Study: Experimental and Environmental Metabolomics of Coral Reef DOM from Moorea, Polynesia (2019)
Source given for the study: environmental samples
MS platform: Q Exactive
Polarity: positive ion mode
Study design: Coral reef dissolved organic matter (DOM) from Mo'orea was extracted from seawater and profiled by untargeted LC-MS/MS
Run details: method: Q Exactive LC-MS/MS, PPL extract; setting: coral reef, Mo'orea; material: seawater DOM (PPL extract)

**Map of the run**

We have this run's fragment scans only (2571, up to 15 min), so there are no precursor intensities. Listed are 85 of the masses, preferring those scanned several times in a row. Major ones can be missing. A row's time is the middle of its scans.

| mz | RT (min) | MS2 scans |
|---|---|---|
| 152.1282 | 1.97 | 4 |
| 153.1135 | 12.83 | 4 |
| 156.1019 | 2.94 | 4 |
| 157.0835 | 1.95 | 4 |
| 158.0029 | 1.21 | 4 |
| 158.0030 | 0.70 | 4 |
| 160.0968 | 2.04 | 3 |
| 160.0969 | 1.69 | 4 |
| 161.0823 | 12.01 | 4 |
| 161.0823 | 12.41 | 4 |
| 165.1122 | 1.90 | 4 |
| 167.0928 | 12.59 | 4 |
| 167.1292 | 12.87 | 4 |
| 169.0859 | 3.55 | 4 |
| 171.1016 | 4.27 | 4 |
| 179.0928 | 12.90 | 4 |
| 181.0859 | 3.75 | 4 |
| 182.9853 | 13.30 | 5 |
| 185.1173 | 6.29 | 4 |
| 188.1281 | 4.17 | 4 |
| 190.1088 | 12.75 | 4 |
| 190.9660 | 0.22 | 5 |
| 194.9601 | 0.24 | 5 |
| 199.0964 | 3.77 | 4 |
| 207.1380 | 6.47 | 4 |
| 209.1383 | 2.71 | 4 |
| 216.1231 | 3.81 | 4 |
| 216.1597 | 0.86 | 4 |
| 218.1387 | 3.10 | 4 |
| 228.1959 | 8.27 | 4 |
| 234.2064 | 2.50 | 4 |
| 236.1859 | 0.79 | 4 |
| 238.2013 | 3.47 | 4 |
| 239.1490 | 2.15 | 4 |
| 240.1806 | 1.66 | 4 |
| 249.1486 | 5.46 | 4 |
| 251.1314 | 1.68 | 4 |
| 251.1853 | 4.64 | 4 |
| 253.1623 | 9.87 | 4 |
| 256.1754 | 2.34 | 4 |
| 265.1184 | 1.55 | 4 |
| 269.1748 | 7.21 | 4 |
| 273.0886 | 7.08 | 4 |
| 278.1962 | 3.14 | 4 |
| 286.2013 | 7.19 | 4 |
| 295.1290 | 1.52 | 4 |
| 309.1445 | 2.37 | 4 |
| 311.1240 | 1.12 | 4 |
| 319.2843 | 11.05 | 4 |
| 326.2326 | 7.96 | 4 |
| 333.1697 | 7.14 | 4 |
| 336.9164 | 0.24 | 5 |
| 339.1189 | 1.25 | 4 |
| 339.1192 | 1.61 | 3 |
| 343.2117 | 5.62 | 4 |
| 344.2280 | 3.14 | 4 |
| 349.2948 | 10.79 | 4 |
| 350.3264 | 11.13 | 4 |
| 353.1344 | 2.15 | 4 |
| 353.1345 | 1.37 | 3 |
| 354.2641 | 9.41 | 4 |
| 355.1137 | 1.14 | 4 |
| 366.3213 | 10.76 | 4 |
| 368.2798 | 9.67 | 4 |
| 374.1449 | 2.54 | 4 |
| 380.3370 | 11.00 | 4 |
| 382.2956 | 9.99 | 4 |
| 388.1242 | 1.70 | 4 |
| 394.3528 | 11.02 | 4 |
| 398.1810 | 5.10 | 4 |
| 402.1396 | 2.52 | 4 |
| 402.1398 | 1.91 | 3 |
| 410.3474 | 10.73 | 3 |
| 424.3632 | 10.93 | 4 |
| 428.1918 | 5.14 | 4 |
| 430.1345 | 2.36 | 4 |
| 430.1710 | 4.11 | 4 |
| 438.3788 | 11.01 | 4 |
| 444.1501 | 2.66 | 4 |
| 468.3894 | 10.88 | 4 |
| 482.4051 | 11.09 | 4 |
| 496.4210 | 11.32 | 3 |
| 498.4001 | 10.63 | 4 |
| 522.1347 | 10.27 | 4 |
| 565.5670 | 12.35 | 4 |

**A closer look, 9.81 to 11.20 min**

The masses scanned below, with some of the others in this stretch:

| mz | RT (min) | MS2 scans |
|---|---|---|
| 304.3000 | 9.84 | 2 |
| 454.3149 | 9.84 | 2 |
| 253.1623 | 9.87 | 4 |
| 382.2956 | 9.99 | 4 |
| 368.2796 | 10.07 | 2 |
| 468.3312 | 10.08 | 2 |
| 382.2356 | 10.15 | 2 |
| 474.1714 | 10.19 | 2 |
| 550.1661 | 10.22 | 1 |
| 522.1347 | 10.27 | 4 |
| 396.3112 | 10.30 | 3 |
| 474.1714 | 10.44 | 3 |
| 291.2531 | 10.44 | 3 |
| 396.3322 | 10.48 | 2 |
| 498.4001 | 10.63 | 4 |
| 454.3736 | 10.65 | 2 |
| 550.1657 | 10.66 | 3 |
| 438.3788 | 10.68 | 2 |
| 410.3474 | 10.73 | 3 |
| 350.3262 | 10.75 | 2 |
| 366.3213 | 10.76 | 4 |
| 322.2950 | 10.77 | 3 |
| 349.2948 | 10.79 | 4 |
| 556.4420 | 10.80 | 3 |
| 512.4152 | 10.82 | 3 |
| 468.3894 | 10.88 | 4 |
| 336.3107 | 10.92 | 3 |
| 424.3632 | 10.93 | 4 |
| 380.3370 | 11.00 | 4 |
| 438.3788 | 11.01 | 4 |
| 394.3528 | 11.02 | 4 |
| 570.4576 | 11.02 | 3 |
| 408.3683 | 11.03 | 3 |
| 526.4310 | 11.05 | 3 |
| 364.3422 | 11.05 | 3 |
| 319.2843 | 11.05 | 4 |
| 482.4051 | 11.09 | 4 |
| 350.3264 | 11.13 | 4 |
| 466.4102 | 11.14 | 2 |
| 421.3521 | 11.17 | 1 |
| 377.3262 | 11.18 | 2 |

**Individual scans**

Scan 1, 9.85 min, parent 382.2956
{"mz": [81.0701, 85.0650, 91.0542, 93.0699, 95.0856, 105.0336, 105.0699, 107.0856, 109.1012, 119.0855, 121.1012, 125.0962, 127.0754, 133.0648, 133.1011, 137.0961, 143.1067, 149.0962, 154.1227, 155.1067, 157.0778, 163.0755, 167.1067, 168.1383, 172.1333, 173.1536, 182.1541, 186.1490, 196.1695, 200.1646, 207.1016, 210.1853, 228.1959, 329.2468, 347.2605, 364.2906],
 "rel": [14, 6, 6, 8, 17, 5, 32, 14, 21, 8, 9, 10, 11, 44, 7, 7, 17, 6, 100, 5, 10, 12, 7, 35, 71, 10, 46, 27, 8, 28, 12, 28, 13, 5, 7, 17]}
Composition C22H40NO4+; not identified further. Estimated probability 0.97.
Fragment ions:
  329.2468: C22H33O2+ (2 H2O + NH3 lost)
  228.1959: C13H26NO2+
  210.1853: C13H24NO+
  207.1016: C12H15O3+
  200.1646: C11H22NO2+
  196.1695: C12H22NO+
  186.1490: C10H20NO2+
  182.1541: C11H20NO+
  173.1536: C10H21O2+
  172.1333: C9H18NO2+
  168.1383: C10H18NO+
  167.1067: C10H15O2+
  163.0755: C10H11O2+
  155.1067: C9H15O2+
  154.1227: C9H16NO+
  149.0962: C10H13O+
  143.1067: C8H15O2+
  137.0961: C9H13O+
  133.1011: C10H13+
  133.0648: C9H9O+
  127.0754: C7H11O2+
  125.0962: C8H13O+
  119.0855: C9H11+
  109.1012: C8H13+
  107.0856: C8H11+
  105.0699: C8H9+
  105.0336: C7H5O+
  95.0856: C7H11+
  93.0699: C7H9+
  91.0542: C7H7+
  85.0650: C5H9O+
  81.0701: C6H9+

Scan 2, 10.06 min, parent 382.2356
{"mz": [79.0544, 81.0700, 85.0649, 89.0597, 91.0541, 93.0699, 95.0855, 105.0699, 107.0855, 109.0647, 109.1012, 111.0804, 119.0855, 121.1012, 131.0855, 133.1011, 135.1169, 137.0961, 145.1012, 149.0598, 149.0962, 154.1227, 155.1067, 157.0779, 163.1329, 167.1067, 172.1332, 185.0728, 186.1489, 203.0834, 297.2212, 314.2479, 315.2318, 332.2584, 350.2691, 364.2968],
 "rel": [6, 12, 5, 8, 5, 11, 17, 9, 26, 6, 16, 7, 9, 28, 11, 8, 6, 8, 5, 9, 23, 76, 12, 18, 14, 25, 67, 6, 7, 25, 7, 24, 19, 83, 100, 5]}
Small ions: 172.1332 C9H18NO2+, 167.1067 C10H15O2+, 163.1329 C8H19O3+, 155.1067 C9H15O2+, 154.1227 C9H16NO+, 149.0962 C10H13O+, 145.1012 C11H13+, 137.0961 C9H13O+, 135.1169 C10H15+, 133.1011 C10H13+, 131.0855 C10H11+, 119.0855 C9H11+, 111.0804 C7H11O+, 109.1012 C8H13+, 109.0647 C7H9O+, 107.0855 C8H11+, 105.0699 C8H9+, 95.0855 C7H11+, 93.0699 C7H9+, 91.0541 C7H7+, 89.0597 C4H9O2+, 81.0700 C6H9+, 79.0544 C6H7+.

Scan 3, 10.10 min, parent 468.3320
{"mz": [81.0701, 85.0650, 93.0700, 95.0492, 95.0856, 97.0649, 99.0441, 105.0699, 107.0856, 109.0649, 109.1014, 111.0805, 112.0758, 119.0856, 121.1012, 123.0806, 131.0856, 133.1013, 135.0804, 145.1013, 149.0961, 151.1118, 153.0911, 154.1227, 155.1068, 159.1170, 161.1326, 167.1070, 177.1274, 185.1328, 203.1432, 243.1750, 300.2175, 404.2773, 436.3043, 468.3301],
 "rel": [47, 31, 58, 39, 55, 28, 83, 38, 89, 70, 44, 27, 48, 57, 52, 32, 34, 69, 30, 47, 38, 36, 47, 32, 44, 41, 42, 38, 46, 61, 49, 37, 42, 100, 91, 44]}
Best ion formula, uncertain: C26H46NO6+. Estimated probability 0.51.
Fragment ions:
  468.3301: precursor
  300.2175: C16H30NO4+
  243.1750: C17H23O+
  203.1432: C14H19O+
  185.1328: C14H17+
  177.1274: C12H17O+
  167.1070: C10H15O2+
  161.1326: C12H17+
  159.1170: C12H15+
  155.1068: C9H15O2+
  154.1227: C9H16NO+
  153.0911: C9H13O2+
  151.1118: C10H15O+
  149.0961: C10H13O+
  145.1013: C11H13+
  135.0804: C9H11O+
  133.1013: C10H13+
  131.0856: C10H11+
  123.0806: C8H11O+
  119.0856: C9H11+
  112.0758: C6H10NO+
  111.0805: C7H11O+
  109.1014: C8H13+
  109.0649: C7H9O+
  107.0856: C8H11+
  105.0699: C8H9+
  99.0441: C5H7O2+
  97.0649: C6H9O+
  95.0856: C7H11+
  95.0492: C6H7O+
  93.0700: C7H9+
  85.0650: C5H9O+
  81.0701: C6H9+

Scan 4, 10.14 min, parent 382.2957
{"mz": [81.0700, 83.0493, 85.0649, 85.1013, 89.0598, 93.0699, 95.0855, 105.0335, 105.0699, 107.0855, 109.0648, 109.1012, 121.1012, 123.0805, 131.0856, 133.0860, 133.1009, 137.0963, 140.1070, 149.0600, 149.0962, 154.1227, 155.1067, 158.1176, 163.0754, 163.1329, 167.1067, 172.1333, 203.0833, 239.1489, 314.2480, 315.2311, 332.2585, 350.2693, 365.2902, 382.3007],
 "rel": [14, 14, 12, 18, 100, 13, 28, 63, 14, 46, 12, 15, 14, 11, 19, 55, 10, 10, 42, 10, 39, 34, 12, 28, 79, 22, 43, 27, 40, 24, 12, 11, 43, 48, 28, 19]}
Best ion formula, uncertain: C22H40NO4+. Estimated probability 0.77.
Fragment ions:
  350.2693: C21H36NO3+ (CH4O lost)
  332.2585: C21H34NO2+
  315.2311: C21H31O2+
  314.2480: C21H32NO+
  172.1333: C9H18NO2+
  167.1067: C10H15O2+
  163.1329: C8H19O3+
  163.0754: C10H11O2+
  158.1176: C8H16NO2+
  155.1067: C9H15O2+
  154.1227: C9H16NO+
  149.0962: C10H13O+
  149.0600: C9H9O2+
  140.1070: C8H14NO+
  137.0963: C9H13O+
  133.1009: C10H13+
  131.0856: C10H11+
  123.0805: C8H11O+
  109.1012: C8H13+
  109.0648: C7H9O+
  107.0855: C8H11+
  105.0699: C8H9+
  105.0335: C7H5O+
  95.0855: C7H11+
  93.0699: C7H9+
  85.1013: C6H13+
  85.0649: C5H9O+
  83.0493: C5H7O+
  81.0700: C6H9+

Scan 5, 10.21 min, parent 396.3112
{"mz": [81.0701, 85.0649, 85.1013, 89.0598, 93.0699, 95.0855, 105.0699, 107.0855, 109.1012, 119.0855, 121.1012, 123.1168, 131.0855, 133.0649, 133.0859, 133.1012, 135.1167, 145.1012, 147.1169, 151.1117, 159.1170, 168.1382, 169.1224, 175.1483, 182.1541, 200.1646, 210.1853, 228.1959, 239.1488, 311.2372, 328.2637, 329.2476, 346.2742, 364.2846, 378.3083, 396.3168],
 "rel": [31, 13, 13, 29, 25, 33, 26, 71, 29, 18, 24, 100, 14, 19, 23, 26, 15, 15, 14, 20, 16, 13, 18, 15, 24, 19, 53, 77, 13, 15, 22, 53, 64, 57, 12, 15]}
Best ion formula, uncertain: C23H42NO4+. Estimated probability 0.85.
Fragment ions:
  364.2846: C22H38NO3+ (CH4O lost)
  346.2742: C22H36NO2+
  329.2476: C22H33O2+
  328.2637: C22H34NO+
  311.2372: C22H31O+
  228.1959: C13H26NO2+
  210.1853: C13H24NO+
  200.1646: C11H22NO2+
  182.1541: C11H20NO+
  175.1483: C13H19+
  169.1224: C10H17O2+
  168.1382: C10H18NO+
  159.1170: C12H15+
  151.1117: C10H15O+
  147.1169: C11H15+
  145.1012: C11H13+
  135.1167: C10H15+
  133.1012: C10H13+
  133.0649: C9H9O+
  131.0855: C10H11+
  123.1168: C9H15+
  119.0855: C9H11+
  109.1012: C8H13+
  107.0855: C8H11+
  105.0699: C8H9+
  95.0855: C7H11+
  93.0699: C7H9+
  85.1013: C6H13+
  85.0649: C5H9O+
  81.0701: C6H9+

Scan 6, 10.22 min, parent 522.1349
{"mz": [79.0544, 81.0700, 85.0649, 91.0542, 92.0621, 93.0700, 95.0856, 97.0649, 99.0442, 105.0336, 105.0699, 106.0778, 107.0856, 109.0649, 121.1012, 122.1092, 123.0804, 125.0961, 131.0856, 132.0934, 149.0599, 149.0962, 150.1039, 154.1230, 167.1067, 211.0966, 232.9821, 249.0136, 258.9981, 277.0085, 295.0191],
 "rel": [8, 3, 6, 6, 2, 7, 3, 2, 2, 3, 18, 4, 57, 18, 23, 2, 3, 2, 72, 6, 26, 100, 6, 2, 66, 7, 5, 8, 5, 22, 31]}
Small ions: 167.1067 C10H15O2+, 149.0962 C10H13O+, 131.0856 C10H11+, 109.0649 C7H9O+, 107.0856 C8H11+, 105.0699 C8H9+, 93.0700 C7H9+, 91.0542 C7H7+, 85.0649 C5H9O+, 79.0544 C6H7+. Ranked ion formulas (unconfirmed): C18H30NNaO13P+, score 0.20.

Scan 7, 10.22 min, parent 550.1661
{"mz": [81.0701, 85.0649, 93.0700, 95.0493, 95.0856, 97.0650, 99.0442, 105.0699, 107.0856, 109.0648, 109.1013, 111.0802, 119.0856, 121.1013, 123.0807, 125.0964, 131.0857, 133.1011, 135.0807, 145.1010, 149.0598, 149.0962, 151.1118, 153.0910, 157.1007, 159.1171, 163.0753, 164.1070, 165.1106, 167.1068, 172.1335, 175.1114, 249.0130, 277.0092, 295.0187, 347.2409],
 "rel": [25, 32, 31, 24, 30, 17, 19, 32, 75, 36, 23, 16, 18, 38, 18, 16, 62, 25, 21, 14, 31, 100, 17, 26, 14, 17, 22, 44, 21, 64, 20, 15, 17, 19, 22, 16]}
Small ions: 172.1335 C9H18NO2+, 167.1068 C10H15O2+, 164.1070 C10H14NO+, 159.1171 C12H15+, 153.0910 C9H13O2+, 151.1118 C10H15O+, 149.0962 C10H13O+, 145.1010 C11H13+, 135.0807 C9H11O+, 133.1011 C10H13+, 131.0857 C10H11+, 125.0964 C8H13O+, 123.0807 C8H11O+, 119.0856 C9H11+, 111.0802 C7H11O+, 109.1013 C8H13+, 109.0648 C7H9O+, 107.0856 C8H11+, 105.0699 C8H9+, 99.0442 C5H7O2+, 97.0650 C6H9O+, 95.0856 C7H11+, 95.0493 C6H7O+, 93.0700 C7H9+, 85.0649 C5H9O+, 81.0701 C6H9+.

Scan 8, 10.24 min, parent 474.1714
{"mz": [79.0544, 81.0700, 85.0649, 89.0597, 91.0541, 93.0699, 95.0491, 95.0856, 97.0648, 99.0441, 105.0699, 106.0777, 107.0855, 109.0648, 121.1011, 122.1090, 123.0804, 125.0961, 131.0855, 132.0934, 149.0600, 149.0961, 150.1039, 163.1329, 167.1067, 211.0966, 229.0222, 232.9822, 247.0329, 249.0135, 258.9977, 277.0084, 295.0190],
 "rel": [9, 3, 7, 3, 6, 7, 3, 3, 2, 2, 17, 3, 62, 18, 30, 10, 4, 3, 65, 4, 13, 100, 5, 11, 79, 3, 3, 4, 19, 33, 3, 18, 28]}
Small ions: 167.1067 C10H15O2+, 163.1329 C8H19O3+, 149.0961 C10H13O+, 131.0855 C10H11+, 109.0648 C7H9O+, 107.0855 C8H11+, 105.0699 C8H9+, 93.0699 C7H9+, 91.0541 C7H7+, 85.0649 C5H9O+, 79.0544 C6H7+.

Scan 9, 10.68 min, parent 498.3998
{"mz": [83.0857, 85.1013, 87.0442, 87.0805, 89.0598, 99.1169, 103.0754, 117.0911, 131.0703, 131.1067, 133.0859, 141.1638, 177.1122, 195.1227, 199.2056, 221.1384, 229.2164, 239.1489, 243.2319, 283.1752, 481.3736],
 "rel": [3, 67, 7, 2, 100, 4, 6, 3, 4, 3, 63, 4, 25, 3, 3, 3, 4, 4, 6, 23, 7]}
Tentatively CCCCCCCCCCCOCCOCCOCCOCCOCCOCCOCCO or a related isomer (C25H52O8, [M+NH4]+). Estimated probability 0.50. Likely class: Organooxygen compounds.
Fragment ions:
  481.3736: C25H53O8+ (NH3 lost)
  283.1752: C12H27O7+
  243.2319: C15H31O2+
  177.1122: C8H17O4+
  141.1638: C10H21+
  133.0859: C6H13O3+
  103.0754: C5H11O2+
  99.1169: C7H15+
  89.0598: C4H9O2+
  87.0442: C4H7O2+
  85.1013: C6H13+

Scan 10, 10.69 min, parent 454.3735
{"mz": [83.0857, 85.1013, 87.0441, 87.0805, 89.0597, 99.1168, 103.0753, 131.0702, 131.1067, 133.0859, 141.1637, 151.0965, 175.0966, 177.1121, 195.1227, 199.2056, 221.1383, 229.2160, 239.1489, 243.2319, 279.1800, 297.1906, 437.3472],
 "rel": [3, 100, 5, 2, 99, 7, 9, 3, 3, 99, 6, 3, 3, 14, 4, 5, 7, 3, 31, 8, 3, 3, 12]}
Ion C23H52NO7+, likely [M+NH4]+ of C23H48O7; structure open. Estimated probability 0.98. Likely class: Organooxygen compounds.
Fragment ions:
  437.3472: C23H49O7+ (NH3 lost)
  243.2319: C15H31O2+
  239.1489: C10H23O6+
  221.1383: C10H21O5+
  199.2056: C13H27O+
  177.1121: C8H17O4+
  141.1637: C10H21+
  133.0859: C6H13O3+
  103.0753: C5H11O2+
  99.1168: C7H15+
  89.0597: C4H9O2+
  87.0441: C4H7O2+
  85.1013: C6H13+
Candidates for C23H48O7 [M+NH4]+, with the chance of each:
  CCCCCCCCCCCOCCOCCOCCOCCOCCOCCO: 10%
  CCCCCCCCCCOCC(C)OCCOCCOCCOCCOCCO (in silico): 10%
  other: 80%

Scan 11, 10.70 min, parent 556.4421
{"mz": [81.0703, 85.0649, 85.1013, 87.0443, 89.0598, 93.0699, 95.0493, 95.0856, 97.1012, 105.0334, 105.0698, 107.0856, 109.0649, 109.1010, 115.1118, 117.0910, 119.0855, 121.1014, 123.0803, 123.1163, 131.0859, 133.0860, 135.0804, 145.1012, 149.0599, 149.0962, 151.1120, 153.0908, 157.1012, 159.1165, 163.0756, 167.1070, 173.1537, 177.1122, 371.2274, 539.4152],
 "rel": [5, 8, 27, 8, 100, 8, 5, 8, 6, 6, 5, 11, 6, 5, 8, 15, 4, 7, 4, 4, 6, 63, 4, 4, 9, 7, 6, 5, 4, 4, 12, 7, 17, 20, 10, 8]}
Ion C28H62NO9+, likely [M+NH4]+ of C28H58O9; structure open. Estimated probability 0.90. Likely class: Organooxygen compounds.
Fragment ions:
  539.4152: C28H59O9+ (NH3 lost)
  371.2274: C16H35O9+
  177.1122: C8H17O4+
  173.1537: C10H21O2+
  167.1070: C10H15O2+
  163.0756: C10H11O2+
  159.1165: C12H15+
  153.0908: C9H13O2+
  151.1120: C10H15O+
  149.0962: C10H13O+
  149.0599: C9H9O2+
  145.1012: C11H13+
  135.0804: C9H11O+
  133.0860: C6H13O3+
  131.0859: C10H11+
  123.0803: C8H11O+
  119.0855: C9H11+
  117.0910: C6H13O2+
  115.1118: C7H15O+
  109.1010: C8H13+
  109.0649: C7H9O+
  107.0856: C8H11+
  105.0698: C8H9+
  105.0334: C7H5O+
  97.1012: C7H13+
  95.0856: C7H11+
  95.0493: C6H7O+
  93.0699: C7H9+
  89.0598: C4H9O2+
  87.0443: C4H7O2+
  85.1013: C6H13+
  85.0649: C5H9O+
  81.0703: C6H9+
Candidates for C28H58O9 [M+NH4]+, with the chance of each:
  Octaethylene glycol monododecyl ether, CCCCCCCCCCCCOCCOCCOCCOCCOCCOCCOCCOCCO: 50%
  other: 50%

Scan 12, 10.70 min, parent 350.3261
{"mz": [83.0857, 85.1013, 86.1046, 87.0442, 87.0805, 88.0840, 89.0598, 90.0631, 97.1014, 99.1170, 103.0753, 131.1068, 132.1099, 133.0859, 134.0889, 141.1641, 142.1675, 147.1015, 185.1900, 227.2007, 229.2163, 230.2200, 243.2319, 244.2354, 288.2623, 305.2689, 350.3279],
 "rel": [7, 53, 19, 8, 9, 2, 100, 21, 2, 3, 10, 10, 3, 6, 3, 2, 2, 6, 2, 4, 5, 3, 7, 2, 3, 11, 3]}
Ion C19H44NO4+, likely [M+NH4]+ of C19H40O4; structure open. Estimated probability 0.90.
Fragment ions:
  350.3279: precursor
  305.2689: C17H37O4+ (C2H7N lost)
  147.1015: C7H15O3+
  131.1068: C7H15O2+
  103.0753: C5H11O2+
  87.0805: C5H11O+
  87.0442: C4H7O2+
  85.1013: C6H13+
  83.0857: C6H11+

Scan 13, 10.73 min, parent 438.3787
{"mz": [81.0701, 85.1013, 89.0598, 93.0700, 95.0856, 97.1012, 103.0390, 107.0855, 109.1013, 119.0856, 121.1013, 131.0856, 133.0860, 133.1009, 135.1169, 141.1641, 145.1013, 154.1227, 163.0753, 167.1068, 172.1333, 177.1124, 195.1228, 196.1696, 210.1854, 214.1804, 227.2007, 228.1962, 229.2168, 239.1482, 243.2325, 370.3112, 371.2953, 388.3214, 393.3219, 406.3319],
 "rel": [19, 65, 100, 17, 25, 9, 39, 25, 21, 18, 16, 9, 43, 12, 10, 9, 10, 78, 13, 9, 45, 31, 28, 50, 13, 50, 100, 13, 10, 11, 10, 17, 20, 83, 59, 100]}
Best ion formula, uncertain: C23H52NO6+. This scan alone may not settle the call. Estimated probability 0.74.
Fragment ions:
  393.3219: C21H45O6+ (C2H7N lost)
  239.1482: C10H23O6+
  229.2168: C14H29O2+
  228.1962: C13H26NO2+
  227.2007: C14H27O2+
  214.1804: C12H24NO2+
  210.1854: C13H24NO+
  196.1696: C12H22NO+
  195.1228: C8H19O5+
  172.1333: C9H18NO2+
  167.1068: C10H15O2+
  154.1227: C9H16NO+
  145.1013: C11H13+
  141.1641: C10H21+
  135.1169: C10H15+
  133.1009: C10H13+
  131.0856: C10H11+
  119.0856: C9H11+
  109.1013: C8H13+
  107.0855: C8H11+
  103.0390: C4H7O3+
  97.1012: C7H13+
  95.0856: C7H11+
  93.0700: C7H9+
  85.1013: C6H13+
  81.0701: C6H9+

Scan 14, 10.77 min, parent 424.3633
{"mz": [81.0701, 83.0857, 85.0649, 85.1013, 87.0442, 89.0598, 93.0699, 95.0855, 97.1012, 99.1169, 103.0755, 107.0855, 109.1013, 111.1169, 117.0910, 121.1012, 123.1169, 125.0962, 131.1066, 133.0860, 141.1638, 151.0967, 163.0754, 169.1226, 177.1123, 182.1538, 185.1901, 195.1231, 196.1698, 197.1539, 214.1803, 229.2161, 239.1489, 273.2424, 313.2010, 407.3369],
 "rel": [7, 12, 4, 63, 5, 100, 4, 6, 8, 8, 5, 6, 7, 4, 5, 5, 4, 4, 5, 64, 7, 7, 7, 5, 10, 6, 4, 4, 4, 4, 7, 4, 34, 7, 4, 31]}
[M+NH4]+ of C22H46O6; probably Laureth-5, CCCCCCCCCCCCOCCOCCOCCOCCOCCO or a near isomer. Estimated probability 0.78. Likely class: Organooxygen compounds.
Fragment ions:
  407.3369: C22H47O6+ (NH3 lost)
  239.1489: C10H23O6+
  229.2161: C14H29O2+
  214.1803: C12H24NO2+
  197.1539: C12H21O2+
  196.1698: C12H22NO+
  182.1538: C11H20NO+
  169.1226: C10H17O2+
  151.0967: C6H15O4+
  141.1638: C10H21+
  131.1066: C7H15O2+
  117.0910: C6H13O2+
  109.1013: C8H13+
  107.0855: C8H11+
  103.0755: C5H11O2+
  99.1169: C7H15+
  97.1012: C7H13+
  95.0855: C7H11+
  87.0442: C4H7O2+
  85.1013: C6H13+
  83.0857: C6H11+
  81.0701: C6H9+

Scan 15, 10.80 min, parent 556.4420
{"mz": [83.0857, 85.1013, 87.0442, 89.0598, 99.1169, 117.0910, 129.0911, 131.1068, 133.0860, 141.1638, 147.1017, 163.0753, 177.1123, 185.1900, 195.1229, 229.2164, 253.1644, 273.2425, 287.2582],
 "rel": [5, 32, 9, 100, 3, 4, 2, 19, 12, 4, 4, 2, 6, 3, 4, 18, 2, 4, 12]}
Tentatively Octaethylene glycol monododecyl ether, CCCCCCCCCCCCOCCOCCOCCOCCOCCOCCOCCOCCO or a related isomer (C28H58O9, [M+NH4]+). Estimated probability 0.51. Likely class: Organooxygen compounds.
Fragment ions:
  287.2582: C17H35O3+
  229.2164: C14H29O2+
  177.1123: C8H17O4+
  133.0860: C6H13O3+
  131.1068: C7H15O2+
  89.0598: C4H9O2+
  87.0442: C4H7O2+
  85.1013: C6H13+
  83.0857: C6H11+

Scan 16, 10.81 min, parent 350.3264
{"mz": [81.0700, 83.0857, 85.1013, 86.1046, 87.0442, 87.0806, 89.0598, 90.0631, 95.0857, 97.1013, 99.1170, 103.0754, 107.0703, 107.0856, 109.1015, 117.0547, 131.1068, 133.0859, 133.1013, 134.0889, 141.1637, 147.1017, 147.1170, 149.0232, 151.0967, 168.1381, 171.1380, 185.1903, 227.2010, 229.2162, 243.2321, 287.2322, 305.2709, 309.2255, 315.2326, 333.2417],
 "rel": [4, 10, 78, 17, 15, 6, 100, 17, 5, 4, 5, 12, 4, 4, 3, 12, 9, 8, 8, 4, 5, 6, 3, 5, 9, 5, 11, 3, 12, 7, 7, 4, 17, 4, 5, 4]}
Ion C19H44NO4+, likely [M+NH4]+ of C19H40O4; structure open. Estimated probability 0.89.
Fragment ions:
  171.1380: C10H19O2+
  168.1381: C10H18NO+
  151.0967: C6H15O4+
  147.1017: C7H15O3+
  141.1637: C10H21+
  133.1013: C10H13+
  131.1068: C7H15O2+
  117.0547: C5H9O3+
  107.0856: C8H11+
  107.0703: C4H11O3+
  103.0754: C5H11O2+
  99.1170: C7H15+
  97.1013: C7H13+
  95.0857: C7H11+
  87.0806: C5H11O+
  87.0442: C4H7O2+
  85.1013: C6H13+
  83.0857: C6H11+
  81.0700: C6H9+

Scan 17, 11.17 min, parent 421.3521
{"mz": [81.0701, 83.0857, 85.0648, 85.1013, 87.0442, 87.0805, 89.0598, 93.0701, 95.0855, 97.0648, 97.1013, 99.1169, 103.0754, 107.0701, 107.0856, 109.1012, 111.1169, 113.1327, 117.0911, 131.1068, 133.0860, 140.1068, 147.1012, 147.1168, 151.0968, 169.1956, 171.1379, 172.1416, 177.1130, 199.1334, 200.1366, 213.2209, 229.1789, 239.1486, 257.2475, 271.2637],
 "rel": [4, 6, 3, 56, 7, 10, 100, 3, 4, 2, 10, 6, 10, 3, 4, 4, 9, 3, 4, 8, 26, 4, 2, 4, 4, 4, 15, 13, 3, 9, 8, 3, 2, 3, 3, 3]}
Composition C23H49O6+; not identified further. Estimated probability 0.96. Likely class: Organooxygen compounds.
Fragment ions:
  199.1334: C11H19O3+
  171.1379: C10H19O2+
  169.1956: C12H25+
  151.0968: C6H15O4+
  131.1068: C7H15O2+
  117.0911: C6H13O2+
  111.1169: C8H15+
  103.0754: C5H11O2+
  99.1169: C7H15+
  97.1013: C7H13+
  87.0805: C5H11O+
  87.0442: C4H7O2+
  85.1013: C6H13+
  83.0857: C6H11+

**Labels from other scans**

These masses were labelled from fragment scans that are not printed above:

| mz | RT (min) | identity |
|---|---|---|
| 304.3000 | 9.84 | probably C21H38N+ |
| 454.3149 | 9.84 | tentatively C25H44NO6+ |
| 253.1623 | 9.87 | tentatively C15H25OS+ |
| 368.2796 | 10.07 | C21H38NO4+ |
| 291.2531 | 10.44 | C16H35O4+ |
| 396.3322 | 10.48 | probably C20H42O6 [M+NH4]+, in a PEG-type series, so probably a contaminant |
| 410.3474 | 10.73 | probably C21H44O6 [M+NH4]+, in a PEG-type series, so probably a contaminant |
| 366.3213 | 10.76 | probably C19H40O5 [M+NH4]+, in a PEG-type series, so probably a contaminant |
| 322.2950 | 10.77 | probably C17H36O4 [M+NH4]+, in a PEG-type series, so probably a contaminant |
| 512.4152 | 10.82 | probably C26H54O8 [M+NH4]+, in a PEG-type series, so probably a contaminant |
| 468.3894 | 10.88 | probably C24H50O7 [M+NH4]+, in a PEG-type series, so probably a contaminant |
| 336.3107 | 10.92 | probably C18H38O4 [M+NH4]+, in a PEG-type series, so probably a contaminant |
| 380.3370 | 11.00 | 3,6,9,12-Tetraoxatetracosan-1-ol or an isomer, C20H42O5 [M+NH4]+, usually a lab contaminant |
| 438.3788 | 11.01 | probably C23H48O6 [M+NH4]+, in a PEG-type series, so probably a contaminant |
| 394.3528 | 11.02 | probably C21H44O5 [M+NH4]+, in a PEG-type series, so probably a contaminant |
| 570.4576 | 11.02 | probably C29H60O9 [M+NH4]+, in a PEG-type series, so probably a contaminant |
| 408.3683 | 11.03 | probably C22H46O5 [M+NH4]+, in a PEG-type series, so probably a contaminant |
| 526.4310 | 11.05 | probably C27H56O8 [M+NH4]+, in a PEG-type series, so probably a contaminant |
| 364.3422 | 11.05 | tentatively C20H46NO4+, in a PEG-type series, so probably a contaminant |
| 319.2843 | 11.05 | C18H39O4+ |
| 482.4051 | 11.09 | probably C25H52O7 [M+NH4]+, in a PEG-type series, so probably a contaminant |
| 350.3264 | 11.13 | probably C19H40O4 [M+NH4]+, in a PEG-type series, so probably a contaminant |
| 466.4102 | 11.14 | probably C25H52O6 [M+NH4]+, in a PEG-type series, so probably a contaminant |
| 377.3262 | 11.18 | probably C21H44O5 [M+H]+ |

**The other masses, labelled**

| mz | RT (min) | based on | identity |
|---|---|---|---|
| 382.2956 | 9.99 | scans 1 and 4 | C22H40NO4+ |
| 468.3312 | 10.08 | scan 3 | tentatively C26H46NO6+ |
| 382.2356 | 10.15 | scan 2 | no label |
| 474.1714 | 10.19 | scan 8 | no label |
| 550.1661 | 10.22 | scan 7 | no label |
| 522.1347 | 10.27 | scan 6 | no label |
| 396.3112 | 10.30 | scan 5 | tentatively C23H42NO4+ |
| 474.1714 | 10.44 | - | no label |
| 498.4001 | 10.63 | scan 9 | tentatively CCCCCCCCCCCOCCOCCOCCOCCOCCOCCOCCO or an isomer, C25H52O8 [M+NH4]+, usually a lab contaminant |
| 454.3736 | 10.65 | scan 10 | probably C23H48O7 [M+NH4]+, in a PEG-type series, so probably a contaminant |
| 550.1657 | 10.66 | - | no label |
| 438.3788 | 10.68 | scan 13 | tentatively C23H52NO6+, in a PEG-type series, so probably a contaminant |
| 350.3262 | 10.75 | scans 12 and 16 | probably C19H40O4 [M+NH4]+, in a PEG-type series, so probably a contaminant |
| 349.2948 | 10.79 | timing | probably [M+H]+ of the molecule that gives 366.3213 (C19H40O5), in a PEG-type series, so probably a contaminant |
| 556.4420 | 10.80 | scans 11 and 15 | tentatively Octaethylene glycol monododecyl ether or an isomer, C28H58O9 [M+NH4]+, usually a lab contaminant |
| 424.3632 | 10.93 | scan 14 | likely Laureth-5 or an isomer, C22H46O6 [M+NH4]+, usually a lab contaminant |
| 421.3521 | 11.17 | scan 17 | C23H49O6+ |

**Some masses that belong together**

- At 10.76 min, 2 masses probably come from one molecule, C19H40O5, in a PEG-type series, so probably a contaminant: 366.3213 [M+NH4]+ and 349.2948 [M+H]+.